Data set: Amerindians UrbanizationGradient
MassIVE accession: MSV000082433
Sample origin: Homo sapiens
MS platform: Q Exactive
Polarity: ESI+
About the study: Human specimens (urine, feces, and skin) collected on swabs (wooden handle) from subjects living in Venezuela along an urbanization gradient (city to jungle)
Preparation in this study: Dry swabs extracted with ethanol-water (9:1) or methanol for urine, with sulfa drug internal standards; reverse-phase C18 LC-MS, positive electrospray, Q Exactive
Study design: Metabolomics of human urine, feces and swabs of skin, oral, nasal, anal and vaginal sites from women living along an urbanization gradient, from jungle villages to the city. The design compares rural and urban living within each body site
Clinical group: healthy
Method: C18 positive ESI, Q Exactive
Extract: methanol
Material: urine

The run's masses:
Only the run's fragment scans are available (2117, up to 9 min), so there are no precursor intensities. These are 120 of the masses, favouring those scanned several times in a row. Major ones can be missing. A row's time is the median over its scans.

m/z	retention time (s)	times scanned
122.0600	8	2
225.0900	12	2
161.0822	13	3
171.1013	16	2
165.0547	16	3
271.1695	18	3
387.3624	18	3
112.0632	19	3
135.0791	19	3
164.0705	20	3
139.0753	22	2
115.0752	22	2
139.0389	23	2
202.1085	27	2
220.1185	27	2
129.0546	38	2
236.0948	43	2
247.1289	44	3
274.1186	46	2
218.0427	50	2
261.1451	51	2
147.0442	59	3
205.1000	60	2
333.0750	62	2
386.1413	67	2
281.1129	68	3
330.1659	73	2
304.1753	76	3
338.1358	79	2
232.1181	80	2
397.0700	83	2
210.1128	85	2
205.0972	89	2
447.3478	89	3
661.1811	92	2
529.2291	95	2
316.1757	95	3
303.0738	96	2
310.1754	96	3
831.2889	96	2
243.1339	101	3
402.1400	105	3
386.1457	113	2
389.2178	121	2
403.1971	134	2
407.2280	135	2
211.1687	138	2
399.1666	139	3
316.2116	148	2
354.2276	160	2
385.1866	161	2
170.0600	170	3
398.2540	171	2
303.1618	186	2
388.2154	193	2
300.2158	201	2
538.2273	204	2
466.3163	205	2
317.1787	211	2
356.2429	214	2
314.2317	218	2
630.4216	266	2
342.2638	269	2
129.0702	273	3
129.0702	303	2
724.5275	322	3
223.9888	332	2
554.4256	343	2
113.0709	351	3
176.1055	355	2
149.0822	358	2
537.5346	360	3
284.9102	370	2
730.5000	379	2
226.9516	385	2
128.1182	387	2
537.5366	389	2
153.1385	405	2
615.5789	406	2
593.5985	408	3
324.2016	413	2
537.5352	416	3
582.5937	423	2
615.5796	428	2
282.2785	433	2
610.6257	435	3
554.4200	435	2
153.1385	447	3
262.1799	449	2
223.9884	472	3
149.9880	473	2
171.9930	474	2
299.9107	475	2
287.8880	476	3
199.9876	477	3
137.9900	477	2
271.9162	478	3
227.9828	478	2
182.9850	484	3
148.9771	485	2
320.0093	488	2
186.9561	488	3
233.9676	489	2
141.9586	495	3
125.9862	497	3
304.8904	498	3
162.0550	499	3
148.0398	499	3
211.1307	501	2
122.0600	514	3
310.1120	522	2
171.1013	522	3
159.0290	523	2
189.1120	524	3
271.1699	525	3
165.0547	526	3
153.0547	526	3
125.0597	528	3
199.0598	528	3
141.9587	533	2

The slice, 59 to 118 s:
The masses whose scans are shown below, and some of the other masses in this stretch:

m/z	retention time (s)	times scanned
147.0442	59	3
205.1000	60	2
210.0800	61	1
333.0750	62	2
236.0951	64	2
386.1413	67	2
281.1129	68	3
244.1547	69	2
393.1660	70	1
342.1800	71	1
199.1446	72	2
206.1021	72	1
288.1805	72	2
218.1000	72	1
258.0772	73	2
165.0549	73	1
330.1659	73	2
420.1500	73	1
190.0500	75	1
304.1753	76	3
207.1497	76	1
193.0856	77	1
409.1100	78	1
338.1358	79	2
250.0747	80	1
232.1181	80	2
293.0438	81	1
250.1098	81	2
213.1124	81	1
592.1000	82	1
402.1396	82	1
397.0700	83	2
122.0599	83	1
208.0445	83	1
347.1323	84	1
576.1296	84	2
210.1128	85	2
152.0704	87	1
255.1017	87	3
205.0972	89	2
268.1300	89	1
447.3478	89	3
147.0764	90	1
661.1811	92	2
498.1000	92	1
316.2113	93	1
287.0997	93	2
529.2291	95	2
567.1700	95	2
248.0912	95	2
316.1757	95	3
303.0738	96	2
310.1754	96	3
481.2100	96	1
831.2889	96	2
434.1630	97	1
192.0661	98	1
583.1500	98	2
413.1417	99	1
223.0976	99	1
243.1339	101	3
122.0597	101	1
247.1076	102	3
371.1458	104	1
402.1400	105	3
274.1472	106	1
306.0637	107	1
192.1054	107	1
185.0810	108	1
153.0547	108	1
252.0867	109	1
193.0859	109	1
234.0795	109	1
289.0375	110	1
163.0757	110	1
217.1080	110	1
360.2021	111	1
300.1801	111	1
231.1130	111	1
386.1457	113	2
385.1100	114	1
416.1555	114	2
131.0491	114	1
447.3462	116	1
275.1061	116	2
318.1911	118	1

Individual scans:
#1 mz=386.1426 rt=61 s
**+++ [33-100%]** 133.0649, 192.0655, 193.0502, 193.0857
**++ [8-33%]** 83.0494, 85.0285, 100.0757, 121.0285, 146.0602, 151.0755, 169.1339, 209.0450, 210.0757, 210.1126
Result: Ion formula probably C17H24NO9+. Confidence 0.72.
Peak assignments:
  m/z 210.1126 C11H16NO3+ (C6H8O6 lost)
  m/z 210.0757 C10H12NO4+ (C7H12O5 lost)
  m/z 209.0450 C10H9O5+ (C7H15NO4 lost)
  m/z 193.0857 C11H13O3+ (C6H11NO6 lost)
  m/z 193.0502 C10H9O4+ (C7H15NO5 lost)
  m/z 192.0655 C10H10NO3+ (C7H14O6 lost)
  m/z 151.0755 C9H11O2+
  m/z 133.0649 C9H9O+
  m/z 121.0285 C7H5O2+
  m/z 85.0285 C4H5O2+
  m/z 83.0494 C5H7O+

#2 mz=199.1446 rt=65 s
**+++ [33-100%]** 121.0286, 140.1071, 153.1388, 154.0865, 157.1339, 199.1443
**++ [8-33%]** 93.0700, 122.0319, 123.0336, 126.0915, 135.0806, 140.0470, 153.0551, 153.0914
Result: Ion C10H19N2O2+, likely [M+H]+ of C10H18N2O2; structure open. Confidence 0.75.
Peak assignments:
  m/z 199.1443 C10H19N2O2+ precursor
  m/z 157.1339 C8H17N2O+ (C2H2O lost)
  m/z 154.0865 C8H12NO2+ (C2H7N lost)
  m/z 153.1388 C9H17N2+ (CH2O2 lost)
  m/z 153.0914 C9H13O2+ (CH6N2 lost)
  m/z 140.1071 C8H14NO+ (C2H5NO lost)
  m/z 135.0806 C9H11O+
  m/z 126.0915 C7H12NO+ (C3H7NO lost)
  m/z 93.0700 C7H9+ (C3H10N2O2 lost)

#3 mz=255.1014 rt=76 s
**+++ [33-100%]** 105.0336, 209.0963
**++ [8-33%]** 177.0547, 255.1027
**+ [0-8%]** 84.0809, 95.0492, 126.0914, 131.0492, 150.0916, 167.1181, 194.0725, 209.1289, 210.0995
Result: [M+H]+ of Ketoprofen (C16H14O3); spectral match. CC(C(=O)O)c1cccc(C(=O)c2ccccc2)c1.
Peak assignments:
  m/z 255.1027 C16H15O3+ precursor
  m/z 209.0963 C15H13O+ (CH2O2 lost)
  m/z 177.0547 C10H9O3+ from *C(=O)c1cccc(C(C)C(=O)O)c1
  m/z 131.0492 C9H7O+ (C7H8O2 lost)
  m/z 105.0336 C7H5O+ benzoyl

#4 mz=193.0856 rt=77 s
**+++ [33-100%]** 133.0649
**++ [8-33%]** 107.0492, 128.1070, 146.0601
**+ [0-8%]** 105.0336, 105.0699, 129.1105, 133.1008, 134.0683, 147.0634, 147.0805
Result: Ion formula C11H13O3+; adduct and structure open. Confidence 1.00.
Peak assignments:
  m/z 147.0805 C10H11O+ (CH2O2 lost)
  m/z 133.0649 C9H9O+ (C2H4O2 lost)
  m/z 107.0492 C7H7O+ (C4H6O2 lost)
  m/z 105.0699 C8H9+ (C3H4O3 lost)
  m/z 105.0336 C7H5O+ (C4H8O2 lost)

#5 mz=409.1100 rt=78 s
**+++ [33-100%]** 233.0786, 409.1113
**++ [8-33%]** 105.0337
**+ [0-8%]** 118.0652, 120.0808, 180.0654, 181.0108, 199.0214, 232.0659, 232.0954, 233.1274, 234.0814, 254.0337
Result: Ion C17H22NaO10+, likely [M+Na]+ of C17H22O10; structure open. Confidence 0.81.
Peak assignments:
  m/z 409.1113 C17H22NaO10+ precursor
  m/z 233.0786 C11H14NaO4+ (C6H8O6 lost)
  m/z 199.0214 C6H8NaO6+
  m/z 105.0337 C7H5O+

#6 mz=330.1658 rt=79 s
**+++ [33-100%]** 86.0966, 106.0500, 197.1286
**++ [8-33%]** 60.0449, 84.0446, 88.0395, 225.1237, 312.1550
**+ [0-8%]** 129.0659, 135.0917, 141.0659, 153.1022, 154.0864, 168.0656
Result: Ion formula C14H24N3O6+; adduct and structure open. Confidence 1.00.
Peak assignments:
  m/z 312.1550 C14H22N3O5+ (H2O lost)
  m/z 225.1237 C11H17N2O3+ (C3H7NO3 lost)
  m/z 197.1286 C10H17N2O2+ (C4H7NO4 lost)
  m/z 168.0656 C8H10NO3+ (C6H14N2O3 lost)
  m/z 154.0864 C8H12NO2+ (C6H12N2O4 lost)
  m/z 153.1022 C8H13N2O+ (C6H11NO5 lost)
  m/z 141.0659 C6H9N2O2+ (C8H15NO4 lost)
  m/z 135.0917 C8H11N2+ (C6H13NO6 lost)
  m/z 129.0659 C5H9N2O2+
  m/z 106.0500 C3H8NO3+
  m/z 88.0395 C3H6NO2+
  m/z 86.0966 C5H12N+
  m/z 84.0446 C4H6NO+
  m/z 60.0449 C2H6NO+
Ranked candidates:
  Glu-Leu-Ser, CC(C)CC(NC(=O)C(N)CCC(=O)O)C(=O)NC(CO)C(=O)O as [M+H-H2O]+ 0.12
  CC(C)CC(NC(=O)C1CCC(=O)N1)C(=O)NC(CO)C(=O)O as [M+H]+ (in silico) 0.07
  Glu-Ile-Ser, CCC(C)C(NC(=O)C(N)CCC(=O)O)C(=O)NC(CO)C(=O)O as [M+H-H2O]+ 0.04
  something else 0.77

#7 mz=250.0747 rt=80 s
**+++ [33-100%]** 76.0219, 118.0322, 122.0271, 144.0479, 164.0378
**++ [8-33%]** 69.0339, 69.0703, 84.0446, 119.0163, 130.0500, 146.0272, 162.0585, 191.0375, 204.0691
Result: Ion C9H16NO5S+, likely [M+H]+ of C9H15NO5S; structure open. Confidence 0.94. Class: Carboxylic acids and derivatives.
Peak assignments:
  m/z 204.0691 C8H14NO3S+ (CH2O2 lost)
  m/z 191.0375 C7H11O4S+ (C2H5NO lost)
  m/z 164.0378 C5H10NO3S+ (C4H6O2 lost)
  m/z 162.0585 C6H12NO2S+ (C3H4O3 lost)
  m/z 146.0272 C5H8NO2S+ (C4H8O3 lost)
  m/z 144.0479 C6H10NOS+ (C3H6O4 lost)
  m/z 130.0500 C5H8NO3+ (C4H8O2S lost)
  m/z 122.0271 C3H8NO2S+ (C6H8O3 lost)
  m/z 119.0163 C4H7O2S+ (C5H9NO3 lost)
  m/z 118.0322 C4H8NOS+ (C5H8O4 lost)
  m/z 84.0446 C4H6NO+ (C5H10O4S lost)
  m/z 76.0219 C2H6NS+ (C7H10O5 lost)
  m/z 69.0703 C5H9+ (C4H7NO5S lost)
  m/z 69.0339 C4H5O+ (C5H11NO4S lost)
Ranked candidates for C9H15NO5S [M+H]+:
  CC(=O)NC(CSCC(C)C(=O)O)C(=O)O 0.35
  3-[(2R)-2-acetamido-2-carboxyethyl]sulfanylbutanoic acid, CC(=O)NC(CSC(C)CC(=O)O)C(=O)O 0.26
  something else 0.39

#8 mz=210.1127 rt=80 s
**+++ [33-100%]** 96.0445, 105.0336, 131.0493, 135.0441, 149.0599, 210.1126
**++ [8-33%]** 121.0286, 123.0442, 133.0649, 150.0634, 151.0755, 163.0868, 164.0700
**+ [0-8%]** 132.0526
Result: Ion formula C11H16NO3+; adduct and structure open. Confidence 0.99.
Peak assignments:
  m/z 210.1126 C11H16NO3+ precursor
  m/z 164.0700 C9H10NO2+ (C2H6O lost)
  m/z 151.0755 C9H11O2+ (C2H5NO lost)
  m/z 149.0599 C9H9O2+ (C2H7NO lost)
  m/z 135.0441 C8H7O2+ (C3H9NO lost)
  m/z 133.0649 C9H9O+ (C2H7NO2 lost)
  m/z 131.0493 C9H7O+
  m/z 123.0442 C7H7O2+ (C4H9NO lost)
  m/z 121.0286 C7H5O2+ (C4H11NO lost)
  m/z 105.0336 C7H5O+ (C4H11NO2 lost)
  m/z 96.0445 C5H6NO+ (C6H10O2 lost)

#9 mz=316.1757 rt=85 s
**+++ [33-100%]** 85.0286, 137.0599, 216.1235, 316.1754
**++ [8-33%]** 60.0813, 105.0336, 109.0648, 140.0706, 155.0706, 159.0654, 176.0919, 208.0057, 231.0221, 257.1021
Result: Lipid: CAR 8:2;O2 (C15H25NO6, [M+H]+).
Peak assignments:
  m/z 316.1754 C15H26NO6+ precursor
  m/z 257.1021 C12H17O6+ (C3H9N lost)
  m/z 216.1235 C10H18NO4+ (C5H8O2 lost)
  m/z 176.0919 C7H14NO4+ (C8H12O2 lost)
  m/z 159.0654 C7H11O4+ (C8H15NO2 lost)
  m/z 155.0706 C8H11O3+ (C7H15NO3 lost)
  m/z 140.0706 C7H10NO2+ (C8H16O4 lost)
  m/z 137.0599 C8H9O2+ (C7H17NO4 lost)
  m/z 109.0648 C7H9O+
  m/z 105.0336 C7H5O+
  m/z 85.0286 C4H5O2+
  m/z 60.0813 C3H10N+

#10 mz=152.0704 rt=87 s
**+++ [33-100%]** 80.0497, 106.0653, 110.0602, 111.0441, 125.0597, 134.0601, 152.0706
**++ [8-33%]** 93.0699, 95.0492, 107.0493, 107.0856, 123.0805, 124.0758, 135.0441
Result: Ion formula C8H10NO2+; adduct and structure open. Confidence 1.00.
Peak assignments:
  m/z 152.0706 C8H10NO2+ precursor
  m/z 135.0441 C8H7O2+ (NH3 lost)
  m/z 134.0601 C8H8NO+ (H2O lost)
  m/z 125.0597 C7H9O2+ (HCN lost)
  m/z 124.0758 C7H10NO+ (CO lost)
  m/z 111.0441 C6H7O2+ (C2H3N lost)
  m/z 110.0602 C6H8NO+ (C2H2O lost)
  m/z 107.0493 C7H7O+ (CH3NO lost)
  m/z 106.0653 C7H8N+ (CH2O2 lost)
  m/z 95.0492 C6H7O+ (C2H3NO lost)
  m/z 93.0699 C7H9+ (CHNO2 lost)
  m/z 80.0497 C5H6N+ (C3H4O2 lost)

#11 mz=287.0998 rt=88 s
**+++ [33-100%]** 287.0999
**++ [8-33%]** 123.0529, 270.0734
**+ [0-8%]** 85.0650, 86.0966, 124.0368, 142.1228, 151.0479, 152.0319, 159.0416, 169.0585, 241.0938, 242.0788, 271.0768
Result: [M+Na]+, C13H16N2O4, NC(=O)CCC(NC(=O)Cc1ccccc1)C(=O)O, Phenylacetylglutamine [level 2].
Peak assignments:
  m/z 287.0999 C13H16N2NaO4+ precursor
  m/z 270.0734 C13H13NNaO4+ (NH3 lost)
  m/z 169.0585 C5H10N2NaO3+ (C8H6O lost)
  m/z 152.0319 C5H7NNaO3+ (C8H9NO lost)
  m/z 151.0479 C5H8N2NaO2+ (C8H8O2 lost)
  m/z 123.0529 C4H8N2NaO+ (C9H8O3 lost)

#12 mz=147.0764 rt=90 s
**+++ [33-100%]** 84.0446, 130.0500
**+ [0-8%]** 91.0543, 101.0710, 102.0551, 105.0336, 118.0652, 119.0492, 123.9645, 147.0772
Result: C5H10N2O3, seen as [M+H]+. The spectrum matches Glutamine, C(CC(N)C(=O)O)C(=N)O (MSI level 2).
Peak assignments:
  m/z 147.0772 C5H11N2O3+ precursor
  m/z 130.0500 C5H8NO3+ (NH3 lost)
  m/z 102.0551 C4H8NO2+ (CH3NO lost)
  m/z 101.0710 C4H9N2O+ (CH2O2 lost)
  m/z 84.0446 C4H6NO+ (CH5NO2 lost)

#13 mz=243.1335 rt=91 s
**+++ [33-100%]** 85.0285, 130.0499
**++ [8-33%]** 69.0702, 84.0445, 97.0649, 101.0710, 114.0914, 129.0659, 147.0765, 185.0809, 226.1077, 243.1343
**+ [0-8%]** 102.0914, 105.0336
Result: Ion C11H19N2O4+, likely [M+H]+ of C11H18N2O4; structure open. Confidence 0.72.
Peak assignments:
  m/z 243.1343 C11H19N2O4+ precursor
  m/z 226.1077 C11H16NO4+ (NH3 lost)
  m/z 185.0809 C9H13O4+ (C2H6N2 lost)
  m/z 147.0765 C5H11N2O3+ (C6H8O lost)
  m/z 130.0499 C5H8NO3+ (C6H11NO lost)
  m/z 129.0659 C5H9N2O2+ (C6H10O2 lost)
  m/z 114.0914 C6H12NO+ (C5H7NO3 lost)
  m/z 105.0336 C7H5O+
  m/z 102.0914 C5H12NO+ (C6H7NO3 lost)
  m/z 101.0710 C4H9N2O+ (C7H10O3 lost)
  m/z 97.0649 C6H9O+ (C5H10N2O3 lost)
  m/z 85.0285 C4H5O2+ (C7H14N2O2 lost)
  m/z 84.0445 C4H6NO+ (C7H13NO3 lost)
  m/z 69.0702 C5H9+ (C6H10N2O4 lost)

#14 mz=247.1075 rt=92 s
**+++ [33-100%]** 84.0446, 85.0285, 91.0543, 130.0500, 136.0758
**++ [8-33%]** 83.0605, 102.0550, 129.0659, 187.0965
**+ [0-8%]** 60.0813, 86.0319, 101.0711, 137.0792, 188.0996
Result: Phenylacetylglutamine, NC(=O)CCC(NC(=O)Cc1ccccc1)C(=O)O; C13H16N2O4, [M+H-H2O]+. No standard was run. Confidence 0.90. Class: Carboxylic acids and derivatives.
Peak assignments:
  m/z 136.0758 C8H10NO+ from *NC(=O)Cc1ccccc1
  m/z 130.0500 C5H8NO3+ from *C(CCC(N)=O)C(=O)O
  m/z 129.0659 C5H9N2O2+ (C8H6O lost)
  m/z 102.0550 C4H8NO2+ (C9H7NO lost)
  m/z 101.0711 C4H9N2O+ (C9H6O2 lost)
  m/z 91.0543 C7H7+ benzyl/tropylium
  m/z 85.0285 C4H5O2+ (C9H10N2O lost)
  m/z 84.0446 C4H6NO+ (C9H9NO2 lost)
  m/z 83.0605 C4H7N2+ (C9H8O3 lost)
  m/z 60.0813 C3H10N+ (C10H5NO3 lost)
Ranked candidates:
  Phenylacetylglutamine, NC(=O)CCC(NC(=O)Cc1ccccc1)C(=O)O as [M+H-H2O]+ 0.90
  Antineoplaston A10, O=C1CCC(NC(=O)Cc2ccccc2)C(=O)N1 as [M+H]+ 0.07
  something else 0.03

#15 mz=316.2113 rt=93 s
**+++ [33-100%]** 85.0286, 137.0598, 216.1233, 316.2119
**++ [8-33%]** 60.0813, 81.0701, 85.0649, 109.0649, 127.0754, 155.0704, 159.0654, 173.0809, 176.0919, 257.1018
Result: Level 3: CAR 9:1;O | C16H29NO5 | [M+H]+. Only the carbons, unsaturation and extra oxygens of the chain are known.
Peak assignments:
  m/z 316.2119 C16H30NO5+ precursor
  m/z 216.1233 C10H18NO4+ (C6H12O lost)
  m/z 176.0919 C7H14NO4+ (C9H16O lost)
  m/z 173.0809 C8H13O4+ (C8H17NO lost)
  m/z 159.0654 C7H11O4+ (C9H19NO lost)
  m/z 155.0704 C8H11O3+ (C8H19NO2 lost)
  m/z 137.0598 C8H9O2+
  m/z 127.0754 C7H11O2+ (C9H19NO3 lost)
  m/z 109.0649 C7H9O+
  m/z 85.0649 C5H9O+
  m/z 85.0286 C4H5O2+
  m/z 81.0701 C6H9+
  m/z 60.0813 C3H10N+

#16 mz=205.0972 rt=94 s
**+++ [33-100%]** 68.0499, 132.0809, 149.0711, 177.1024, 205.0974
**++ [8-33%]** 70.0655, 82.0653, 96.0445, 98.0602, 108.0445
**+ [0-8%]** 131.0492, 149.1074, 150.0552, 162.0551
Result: Ion formula C11H13N2O2+; adduct and structure open. Confidence 0.99.
Peak assignments:
  m/z 205.0974 C11H13N2O2+ precursor
  m/z 177.1024 C10H13N2O+ (CO lost)
  m/z 162.0551 C9H8NO2+ (C2H5N lost)
  m/z 150.0552 C8H8NO2+ (C3H5N lost)
  m/z 149.1074 C9H13N2+ (C2O2 lost)
  m/z 149.0711 C8H9N2O+ (C3H4O lost)
  m/z 132.0809 C9H10N+ (C2H3NO2 lost)
  m/z 131.0492 C9H7O+ (C2H6N2O lost)
  m/z 108.0445 C6H6NO+ (C5H7NO lost)
  m/z 98.0602 C5H8NO+ (C6H5NO lost)
  m/z 96.0445 C5H6NO+ (C6H7NO lost)
  m/z 82.0653 C5H8N+ (C6H5NO2 lost)
  m/z 70.0655 C4H8N+ (C7H5NO2 lost)
  m/z 68.0499 C4H6N+ (C7H7NO2 lost)

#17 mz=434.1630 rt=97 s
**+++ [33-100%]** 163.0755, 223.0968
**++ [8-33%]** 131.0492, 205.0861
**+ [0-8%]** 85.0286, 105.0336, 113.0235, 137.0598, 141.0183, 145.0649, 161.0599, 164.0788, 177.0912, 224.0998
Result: Ion C18H28NO11+, likely [M+NH4]+ of C18H24O11; structure open. A better scan would help confirm this. Confidence 0.75.
Peak assignments:
  m/z 223.0968 C12H15O4+
  m/z 205.0861 C12H13O3+
  m/z 163.0755 C10H11O2+
  m/z 141.0183 C6H5O4+
  m/z 137.0598 C8H9O2+
  m/z 131.0492 C9H7O+
  m/z 85.0286 C4H5O2+

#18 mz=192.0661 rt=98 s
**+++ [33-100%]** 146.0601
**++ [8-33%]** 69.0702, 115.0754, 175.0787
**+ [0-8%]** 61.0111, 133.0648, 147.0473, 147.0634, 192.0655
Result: Ion C10H10NO3+, likely [M+H]+ of C10H9NO3; structure open. Confidence 0.99. Class: Indoles and derivatives.
Peak assignments:
  m/z 192.0655 C10H10NO3+ precursor
  m/z 146.0601 C9H8NO+ (CH2O2 lost)

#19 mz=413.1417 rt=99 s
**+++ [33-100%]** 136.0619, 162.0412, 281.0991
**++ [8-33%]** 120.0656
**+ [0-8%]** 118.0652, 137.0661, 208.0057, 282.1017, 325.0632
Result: Neutral formula C15H20N6O8 ([M+H]+); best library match N6-Threonylcarbamoyladenosine, SMILES C(C)(O)C(NC(=O)Nc1ncnc2c1ncn2C1OC(CO)C(O)C1O)C(=O)O.
Peak assignments:
  m/z 281.0991 C10H13N6O4+ from *n1cnc2c(NC(=O)NC(C(=O)O)C(C)O)ncnc21
  m/z 162.0412 C6H4N5O+
  m/z 136.0619 C5H6N5+ protonated adenine
  m/z 120.0656 C4H10NO3+ from *NC(C(=O)O)C(C)O

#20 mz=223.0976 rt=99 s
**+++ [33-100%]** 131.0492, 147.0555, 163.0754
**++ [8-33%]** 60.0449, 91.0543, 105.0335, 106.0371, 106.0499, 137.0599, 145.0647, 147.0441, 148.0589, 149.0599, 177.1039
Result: Ion formula C12H15O4+; adduct and structure open. May be an in-source fragment. Confidence 0.98.
Peak assignments:
  m/z 163.0754 C10H11O2+ (C2H4O2 lost)
  m/z 147.0441 C9H7O2+ (C3H8O2 lost)
  m/z 145.0647 C10H9O+ (C2H6O3 lost)
  m/z 137.0599 C8H9O2+ (C4H6O2 lost)
  m/z 131.0492 C9H7O+ (C3H8O3 lost)
  m/z 105.0335 C7H5O+ (C5H10O3 lost)
  m/z 91.0543 C7H7+ (C5H8O4 lost)

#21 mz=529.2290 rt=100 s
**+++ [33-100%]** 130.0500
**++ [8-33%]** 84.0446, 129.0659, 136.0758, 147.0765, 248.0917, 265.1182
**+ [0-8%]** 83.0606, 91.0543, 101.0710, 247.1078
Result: Elutes with scan 11, and together they fit one molecule, C13H16N2O4, as [M+Na]+ there and [2M+H]+ here. So this ion is probably C26H33N4O8+.
Peak assignments:
  m/z 265.1182 C13H17N2O4+
  m/z 248.0917 C13H14NO4+
  m/z 247.1078 C13H15N2O3+
  m/z 147.0765 C5H11N2O3+
  m/z 136.0758 C8H10NO+
  m/z 130.0500 C5H8NO3+
  m/z 129.0659 C5H9N2O2+
  m/z 91.0543 C7H7+
  m/z 84.0446 C4H6NO+

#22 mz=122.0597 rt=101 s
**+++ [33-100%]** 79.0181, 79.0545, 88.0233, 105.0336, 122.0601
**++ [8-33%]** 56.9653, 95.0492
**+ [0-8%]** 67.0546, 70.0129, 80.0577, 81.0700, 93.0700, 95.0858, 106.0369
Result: Ion formula C7H8NO+; adduct and structure open. Confidence 1.00.
Peak assignments:
  m/z 122.0601 C7H8NO+ precursor
  m/z 105.0336 C7H5O+ (NH3 lost)
  m/z 95.0492 C6H7O+ (HCN lost)
  m/z 79.0545 C6H7+ (HNCO lost)
  m/z 79.0181 C5H3O+ (C2H5N lost)

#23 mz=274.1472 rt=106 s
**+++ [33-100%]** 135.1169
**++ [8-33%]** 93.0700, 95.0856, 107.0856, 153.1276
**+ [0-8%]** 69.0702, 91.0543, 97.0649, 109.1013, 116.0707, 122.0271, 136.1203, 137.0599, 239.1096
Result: Ion formula C13H24NO3S+; adduct and structure open. Confidence 0.99.
Peak assignments:
  m/z 153.1276 C10H17O+ (C3H7NO2S lost)
  m/z 137.0599 C8H9O2+
  m/z 135.1169 C10H15+ (C3H9NO3S lost)
  m/z 122.0271 C3H8NO2S+ (C10H16O lost)
  m/z 116.0707 C5H10NO2+ (C8H14OS lost)
  m/z 109.1013 C8H13+ (C5H11NO3S lost)
  m/z 107.0856 C8H11+ (C5H13NO3S lost)
  m/z 97.0649 C6H9O+ (C7H15NO2S lost)
  m/z 95.0856 C7H11+ (C6H13NO3S lost)
  m/z 93.0700 C7H9+ (C6H15NO3S lost)

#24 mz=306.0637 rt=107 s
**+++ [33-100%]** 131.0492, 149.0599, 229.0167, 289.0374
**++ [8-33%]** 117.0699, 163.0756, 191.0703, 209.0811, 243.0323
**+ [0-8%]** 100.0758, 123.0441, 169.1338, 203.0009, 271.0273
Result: Ion formula probably C11H16NO7S+. Confidence 0.70.
Peak assignments:
  m/z 289.0374 C11H13O7S+ (NH3 lost)
  m/z 271.0273 C11H11O6S+ (H2O + NH3 lost)
  m/z 243.0323 C10H11O5S+ (CH5NO2 lost)
  m/z 229.0167 C9H9O5S+ (C2H7NO2 lost)
  m/z 209.0811 C11H13O4+ (H3NO3S lost)
  m/z 203.0009 C7H7O5S+ (C4H9NO2 lost)
  m/z 163.0756 C10H11O2+ (CH5NO5S lost)
  m/z 149.0599 C9H9O2+ (C2H7NO5S lost)
  m/z 131.0492 C9H7O+
  m/z 123.0441 C7H7O2+ (C4H9NO5S lost)
  m/z 117.0699 C9H9+ (C2H7NO7S lost)
Ranked candidates for C11H12O7S [M+NH4]+:
  O=C1CCC(Cc2ccc(O)c(OS(=O)(=O)O)c2)O1 0.14
  O=C1CCC(Cc2ccc(OS(=O)(=O)O)c(O)c2)O1 0.04
  something else 0.82

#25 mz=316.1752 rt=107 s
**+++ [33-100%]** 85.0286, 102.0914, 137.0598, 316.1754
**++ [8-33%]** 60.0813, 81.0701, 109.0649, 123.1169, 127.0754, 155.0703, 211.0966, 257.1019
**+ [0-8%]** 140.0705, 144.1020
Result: CAR 8:2;O2, C15H25NO6, [M+H]+; acylcarnitine by its class-specific fragments. Only the carbons, unsaturation and extra oxygens of the chain are known.
Peak assignments:
  m/z 316.1754 C15H26NO6+ precursor
  m/z 257.1019 C12H17O6+ (C3H9N lost)
  m/z 211.0966 C11H15O4+ (C4H11NO2 lost)
  m/z 155.0703 C8H11O3+ (C7H15NO3 lost)
  m/z 144.1020 C7H14NO2+ (C8H12O4 lost)
  m/z 140.0705 C7H10NO2+ (C8H16O4 lost)
  m/z 137.0598 C8H9O2+ (C7H17NO4 lost)
  m/z 127.0754 C7H11O2+ (C8H15NO4 lost)
  m/z 123.1169 C9H15+ (C6H11NO6 lost)
  m/z 109.0649 C7H9O+
  m/z 102.0914 C5H12NO+
  m/z 85.0286 C4H5O2+
  m/z 81.0701 C6H9+
  m/z 60.0813 C3H10N+

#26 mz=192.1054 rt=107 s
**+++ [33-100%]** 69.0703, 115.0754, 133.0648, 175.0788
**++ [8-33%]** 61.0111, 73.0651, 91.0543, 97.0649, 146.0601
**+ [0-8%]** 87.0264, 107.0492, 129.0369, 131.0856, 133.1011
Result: Ion formula C8H18NO2S+; adduct and structure open. Confidence 1.00.
Peak assignments:
  m/z 175.0788 C8H15O2S+ (NH3 lost)
  m/z 115.0754 C6H11O2+ (C2H7NS lost)
  m/z 97.0649 C6H9O+
  m/z 91.0543 C7H7+
  m/z 87.0264 C4H7S+ (C4H11NO2 lost)
  m/z 73.0651 C4H9O+ (C4H9NOS lost)
  m/z 69.0703 C5H9+ (C3H9NO2S lost)
  m/z 61.0111 C2H5S+ (C6H13NO2 lost)

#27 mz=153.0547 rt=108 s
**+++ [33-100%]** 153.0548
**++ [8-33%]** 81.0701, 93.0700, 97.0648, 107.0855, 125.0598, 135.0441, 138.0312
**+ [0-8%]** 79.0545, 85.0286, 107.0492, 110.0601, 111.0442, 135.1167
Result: Ion formula C8H9O3+; adduct and structure open. Confidence 1.00.
Peak assignments:
  m/z 153.0548 C8H9O3+ precursor
  m/z 138.0312 C7H6O3+•
  m/z 135.0441 C8H7O2+ (H2O lost)
  m/z 125.0598 C7H9O2+ (CO lost)
  m/z 111.0442 C6H7O2+ (C2H2O lost)
  m/z 107.0492 C7H7O+ (CH2O2 lost)
  m/z 97.0648 C6H9O+ (C2O2 lost)
  m/z 85.0286 C4H5O2+ (C4H4O lost)
  m/z 81.0701 C6H9+ (C2O3 lost)
  m/z 79.0545 C6H7+ (C2H2O3 lost)

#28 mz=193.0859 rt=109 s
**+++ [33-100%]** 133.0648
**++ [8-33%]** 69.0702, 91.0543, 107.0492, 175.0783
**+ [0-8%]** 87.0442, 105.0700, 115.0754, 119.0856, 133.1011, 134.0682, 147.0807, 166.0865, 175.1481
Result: Ion formula C11H13O3+; adduct and structure open. Confidence 1.00.
Peak assignments:
  m/z 147.0807 C10H11O+ (CH2O2 lost)
  m/z 133.0648 C9H9O+ (C2H4O2 lost)
  m/z 119.0856 C9H11+ (C2H2O3 lost)
  m/z 107.0492 C7H7O+ (C4H6O2 lost)
  m/z 105.0700 C8H9+ (C3H4O3 lost)
  m/z 91.0543 C7H7+ (C4H6O3 lost)
  m/z 69.0702 C5H9+ (C6H4O3 lost)

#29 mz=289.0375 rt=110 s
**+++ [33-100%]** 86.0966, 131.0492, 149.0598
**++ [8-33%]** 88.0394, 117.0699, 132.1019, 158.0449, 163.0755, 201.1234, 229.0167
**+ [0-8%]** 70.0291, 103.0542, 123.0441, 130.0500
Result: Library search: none. Formula: undetermined. Precursor loses C2H4O2 to 229.0167. By mass alone: 117.0699 C9H9+, 103.0542 C8H7+, 88.0394 C3H6NO2+, 86.0966 C5H12N+, 70.0291 C3H4NO+.

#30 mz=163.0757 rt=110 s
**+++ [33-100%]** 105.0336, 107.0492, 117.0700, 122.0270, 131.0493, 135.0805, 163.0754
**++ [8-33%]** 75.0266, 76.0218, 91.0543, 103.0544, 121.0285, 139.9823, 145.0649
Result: Ion formula C10H11O2+; adduct and structure open. Confidence 1.00.
Peak assignments:
  m/z 163.0754 C10H11O2+ precursor
  m/z 145.0649 C10H9O+ (H2O lost)
  m/z 135.0805 C9H11O+ (CO lost)
  m/z 131.0493 C9H7O+ (CH4O lost)
  m/z 121.0285 C7H5O2+ (C3H6 lost)
  m/z 117.0700 C9H9+ (CH2O2 lost)
  m/z 107.0492 C7H7O+ (C3H4O lost)
  m/z 105.0336 C7H5O+ (C3H6O lost)
  m/z 103.0544 C8H7+ (C2H4O2 lost)
  m/z 91.0543 C7H7+ (C3H4O2 lost)

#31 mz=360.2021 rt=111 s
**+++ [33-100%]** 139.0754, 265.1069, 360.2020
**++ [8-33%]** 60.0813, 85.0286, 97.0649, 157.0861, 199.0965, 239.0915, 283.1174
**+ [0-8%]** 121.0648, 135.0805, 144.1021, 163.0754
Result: Ion C17H30NO7+, likely [M+H]+ of C17H29NO7; structure open. Confidence 0.93.
Peak assignments:
  m/z 360.2020 C17H30NO7+ precursor
  m/z 283.1174 C14H19O6+
  m/z 265.1069 C14H17O5+
  m/z 199.0965 C10H15O4+ (C7H15NO3 lost)
  m/z 163.0754 C10H11O2+
  m/z 157.0861 C8H13O3+
  m/z 144.1021 C7H14NO2+
  m/z 139.0754 C8H11O2+
  m/z 135.0805 C9H11O+
  m/z 121.0648 C8H9O+
  m/z 97.0649 C6H9O+
  m/z 85.0286 C4H5O2+
  m/z 60.0813 C3H10N+

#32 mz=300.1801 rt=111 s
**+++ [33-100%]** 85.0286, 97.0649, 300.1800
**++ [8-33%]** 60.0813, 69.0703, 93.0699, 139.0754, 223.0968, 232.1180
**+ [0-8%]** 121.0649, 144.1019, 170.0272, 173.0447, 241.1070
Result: Lipid: CAR 8:2;O (C15H25NO5, [M+H]+).
Peak assignments:
  m/z 300.1800 C15H26NO5+ precursor
  m/z 241.1070 C12H17O5+ (C3H9N lost)
  m/z 232.1180 C10H18NO5+ (C5H8 lost)
  m/z 223.0968 C12H15O4+
  m/z 173.0447 C7H9O5+ (C8H17N lost)
  m/z 144.1019 C7H14NO2+ (C8H12O3 lost)
  m/z 139.0754 C8H11O2+ (C7H15NO3 lost)
  m/z 121.0649 C8H9O+ (C7H17NO4 lost)
  m/z 97.0649 C6H9O+
  m/z 93.0699 C7H9+
  m/z 85.0286 C4H5O2+
  m/z 69.0703 C5H9+
  m/z 60.0813 C3H10N+

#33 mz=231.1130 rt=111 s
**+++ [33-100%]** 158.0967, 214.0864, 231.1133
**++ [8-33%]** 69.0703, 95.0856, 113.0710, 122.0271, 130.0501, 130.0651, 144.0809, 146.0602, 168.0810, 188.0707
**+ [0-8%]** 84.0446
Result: Level 3: C13H14N2O2 | [M+H]+ | Tetrahydroharman-3-carboxylic acid or isomer | CC1NC(C(=O)O)Cc2c1[nH]c1ccccc21.
Peak assignments:
  m/z 231.1133 C13H15N2O2+ precursor
  m/z 214.0864 C13H12NO2+ (NH3 lost)
  m/z 188.0707 C11H10NO2+ (C2H5N lost)
  m/z 168.0810 C12H10N+ (CH5NO2 lost)
  m/z 158.0967 C11H12N+ (C2H3NO2 lost)
  m/z 146.0602 C9H8NO+ (C4H7NO lost)
  m/z 144.0809 C10H10N+ (C3H5NO2 lost)
  m/z 130.0651 C9H8N+ (C4H7NO2 lost)

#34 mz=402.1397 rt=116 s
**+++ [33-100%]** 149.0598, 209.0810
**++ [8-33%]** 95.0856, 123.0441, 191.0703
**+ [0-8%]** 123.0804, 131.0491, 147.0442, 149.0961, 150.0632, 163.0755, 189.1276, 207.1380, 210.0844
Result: Ion C17H24NO10+, likely [M+NH4]+ of C17H20O10; structure open. Confidence 0.99.
Peak assignments:
  m/z 209.0810 C11H13O4+ (C6H11NO6 lost)
  m/z 207.1380 C13H19O2+ (C4H5NO8 lost)
  m/z 191.0703 C11H11O3+
  m/z 149.0961 C10H13O+
  m/z 149.0598 C9H9O2+
  m/z 147.0442 C9H7O2+
  m/z 131.0491 C9H7O+
  m/z 123.0804 C8H11O+
  m/z 123.0441 C7H7O2+
  m/z 95.0856 C7H11+

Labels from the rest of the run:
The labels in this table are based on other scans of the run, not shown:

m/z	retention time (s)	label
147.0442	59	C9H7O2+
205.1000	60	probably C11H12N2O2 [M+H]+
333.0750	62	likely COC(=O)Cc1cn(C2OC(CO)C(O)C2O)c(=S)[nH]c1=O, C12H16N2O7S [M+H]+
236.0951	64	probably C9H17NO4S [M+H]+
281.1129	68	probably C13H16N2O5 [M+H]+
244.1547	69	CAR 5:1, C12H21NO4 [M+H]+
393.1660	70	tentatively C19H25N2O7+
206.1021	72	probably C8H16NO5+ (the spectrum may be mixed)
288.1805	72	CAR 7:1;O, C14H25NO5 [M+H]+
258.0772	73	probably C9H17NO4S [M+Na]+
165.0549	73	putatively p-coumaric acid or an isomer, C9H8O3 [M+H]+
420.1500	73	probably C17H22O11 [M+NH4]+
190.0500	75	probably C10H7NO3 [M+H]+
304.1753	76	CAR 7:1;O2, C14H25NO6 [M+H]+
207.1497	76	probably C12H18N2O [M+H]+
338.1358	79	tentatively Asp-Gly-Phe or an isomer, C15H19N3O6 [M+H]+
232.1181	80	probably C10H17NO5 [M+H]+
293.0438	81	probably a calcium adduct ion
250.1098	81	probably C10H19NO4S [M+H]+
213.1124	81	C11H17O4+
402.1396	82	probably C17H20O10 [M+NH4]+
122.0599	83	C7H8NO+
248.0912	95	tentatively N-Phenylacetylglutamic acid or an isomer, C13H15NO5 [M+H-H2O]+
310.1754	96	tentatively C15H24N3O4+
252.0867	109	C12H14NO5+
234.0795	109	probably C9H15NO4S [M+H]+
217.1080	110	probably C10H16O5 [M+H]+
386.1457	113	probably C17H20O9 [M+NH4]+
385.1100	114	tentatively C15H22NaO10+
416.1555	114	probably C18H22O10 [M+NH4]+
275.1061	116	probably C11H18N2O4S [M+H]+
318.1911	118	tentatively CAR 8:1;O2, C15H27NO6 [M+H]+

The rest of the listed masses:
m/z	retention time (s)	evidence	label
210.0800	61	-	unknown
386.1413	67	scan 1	tentatively C17H24NO9+
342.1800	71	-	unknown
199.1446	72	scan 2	probably C10H18N2O2 [M+H]+
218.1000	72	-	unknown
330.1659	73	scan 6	C14H24N3O6+
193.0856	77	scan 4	C11H13O3+
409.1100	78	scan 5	probably C17H22O10 [M+Na]+
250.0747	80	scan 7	probably C9H15NO5S [M+H]+
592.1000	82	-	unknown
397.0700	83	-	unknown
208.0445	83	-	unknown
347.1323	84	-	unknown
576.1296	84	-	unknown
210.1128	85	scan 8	C11H16NO3+
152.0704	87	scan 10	C8H10NO2+
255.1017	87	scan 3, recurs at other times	putatively Ketoprofen, C16H14O3 [M+H]+ (perhaps background, or a peak's tail)
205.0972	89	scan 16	C11H13N2O2+
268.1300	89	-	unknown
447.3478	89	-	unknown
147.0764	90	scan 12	putatively Glutamine, C5H10N2O3 [M+H]+
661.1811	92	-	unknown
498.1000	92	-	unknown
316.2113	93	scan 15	CAR 9:1;O, C16H29NO5 [M+H]+
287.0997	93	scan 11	putatively Phenylacetylglutamine, C13H16N2O4 [M+Na]+
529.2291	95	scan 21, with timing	probably [2M+H]+ of the molecule that gives 287.0997 (putatively Phenylacetylglutamine)
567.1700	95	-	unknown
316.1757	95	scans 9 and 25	CAR 8:2;O2, C15H25NO6 [M+H]+
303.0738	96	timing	probably [M+K]+ of the molecule that gives 287.0997 (putatively Phenylacetylglutamine)
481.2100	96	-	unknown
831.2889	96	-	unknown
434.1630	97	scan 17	probably C18H24O11 [M+NH4]+
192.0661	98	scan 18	probably C10H9NO3 [M+H]+
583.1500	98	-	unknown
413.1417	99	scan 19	putatively N6-Threonylcarbamoyladenosine, C15H20N6O8 [M+H]+
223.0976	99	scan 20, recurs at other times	C12H15O4+ (perhaps background, or a peak's tail)
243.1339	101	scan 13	probably C11H18N2O4 [M+H]+
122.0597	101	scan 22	C7H8NO+
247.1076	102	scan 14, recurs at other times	Phenylacetylglutamine, C13H16N2O4 [M+H-H2O]+ (perhaps background, or a peak's tail)
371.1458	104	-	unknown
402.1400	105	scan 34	probably C17H20O10 [M+NH4]+
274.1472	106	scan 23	C13H24NO3S+
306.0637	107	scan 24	tentatively C11H16NO7S+
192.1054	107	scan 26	C8H18NO2S+
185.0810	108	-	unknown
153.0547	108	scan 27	C8H9O3+
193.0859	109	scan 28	C11H13O3+
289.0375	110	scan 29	unknown
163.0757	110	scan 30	C10H11O2+
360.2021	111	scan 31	probably C17H29NO7 [M+H]+
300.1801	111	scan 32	CAR 8:2;O, C15H25NO5 [M+H]+
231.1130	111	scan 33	tentatively Tetrahydroharman-3-carboxylic acid or an isomer, C13H14N2O2 [M+H]+
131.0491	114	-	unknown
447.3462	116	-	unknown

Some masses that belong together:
- At 93 s, 3 masses probably come from one molecule, putatively Phenylacetylglutamine (C13H16N2O4): 287.0997 [M+Na]+, 303.0738 [M+K]+ and 529.2291 [2M+H]+.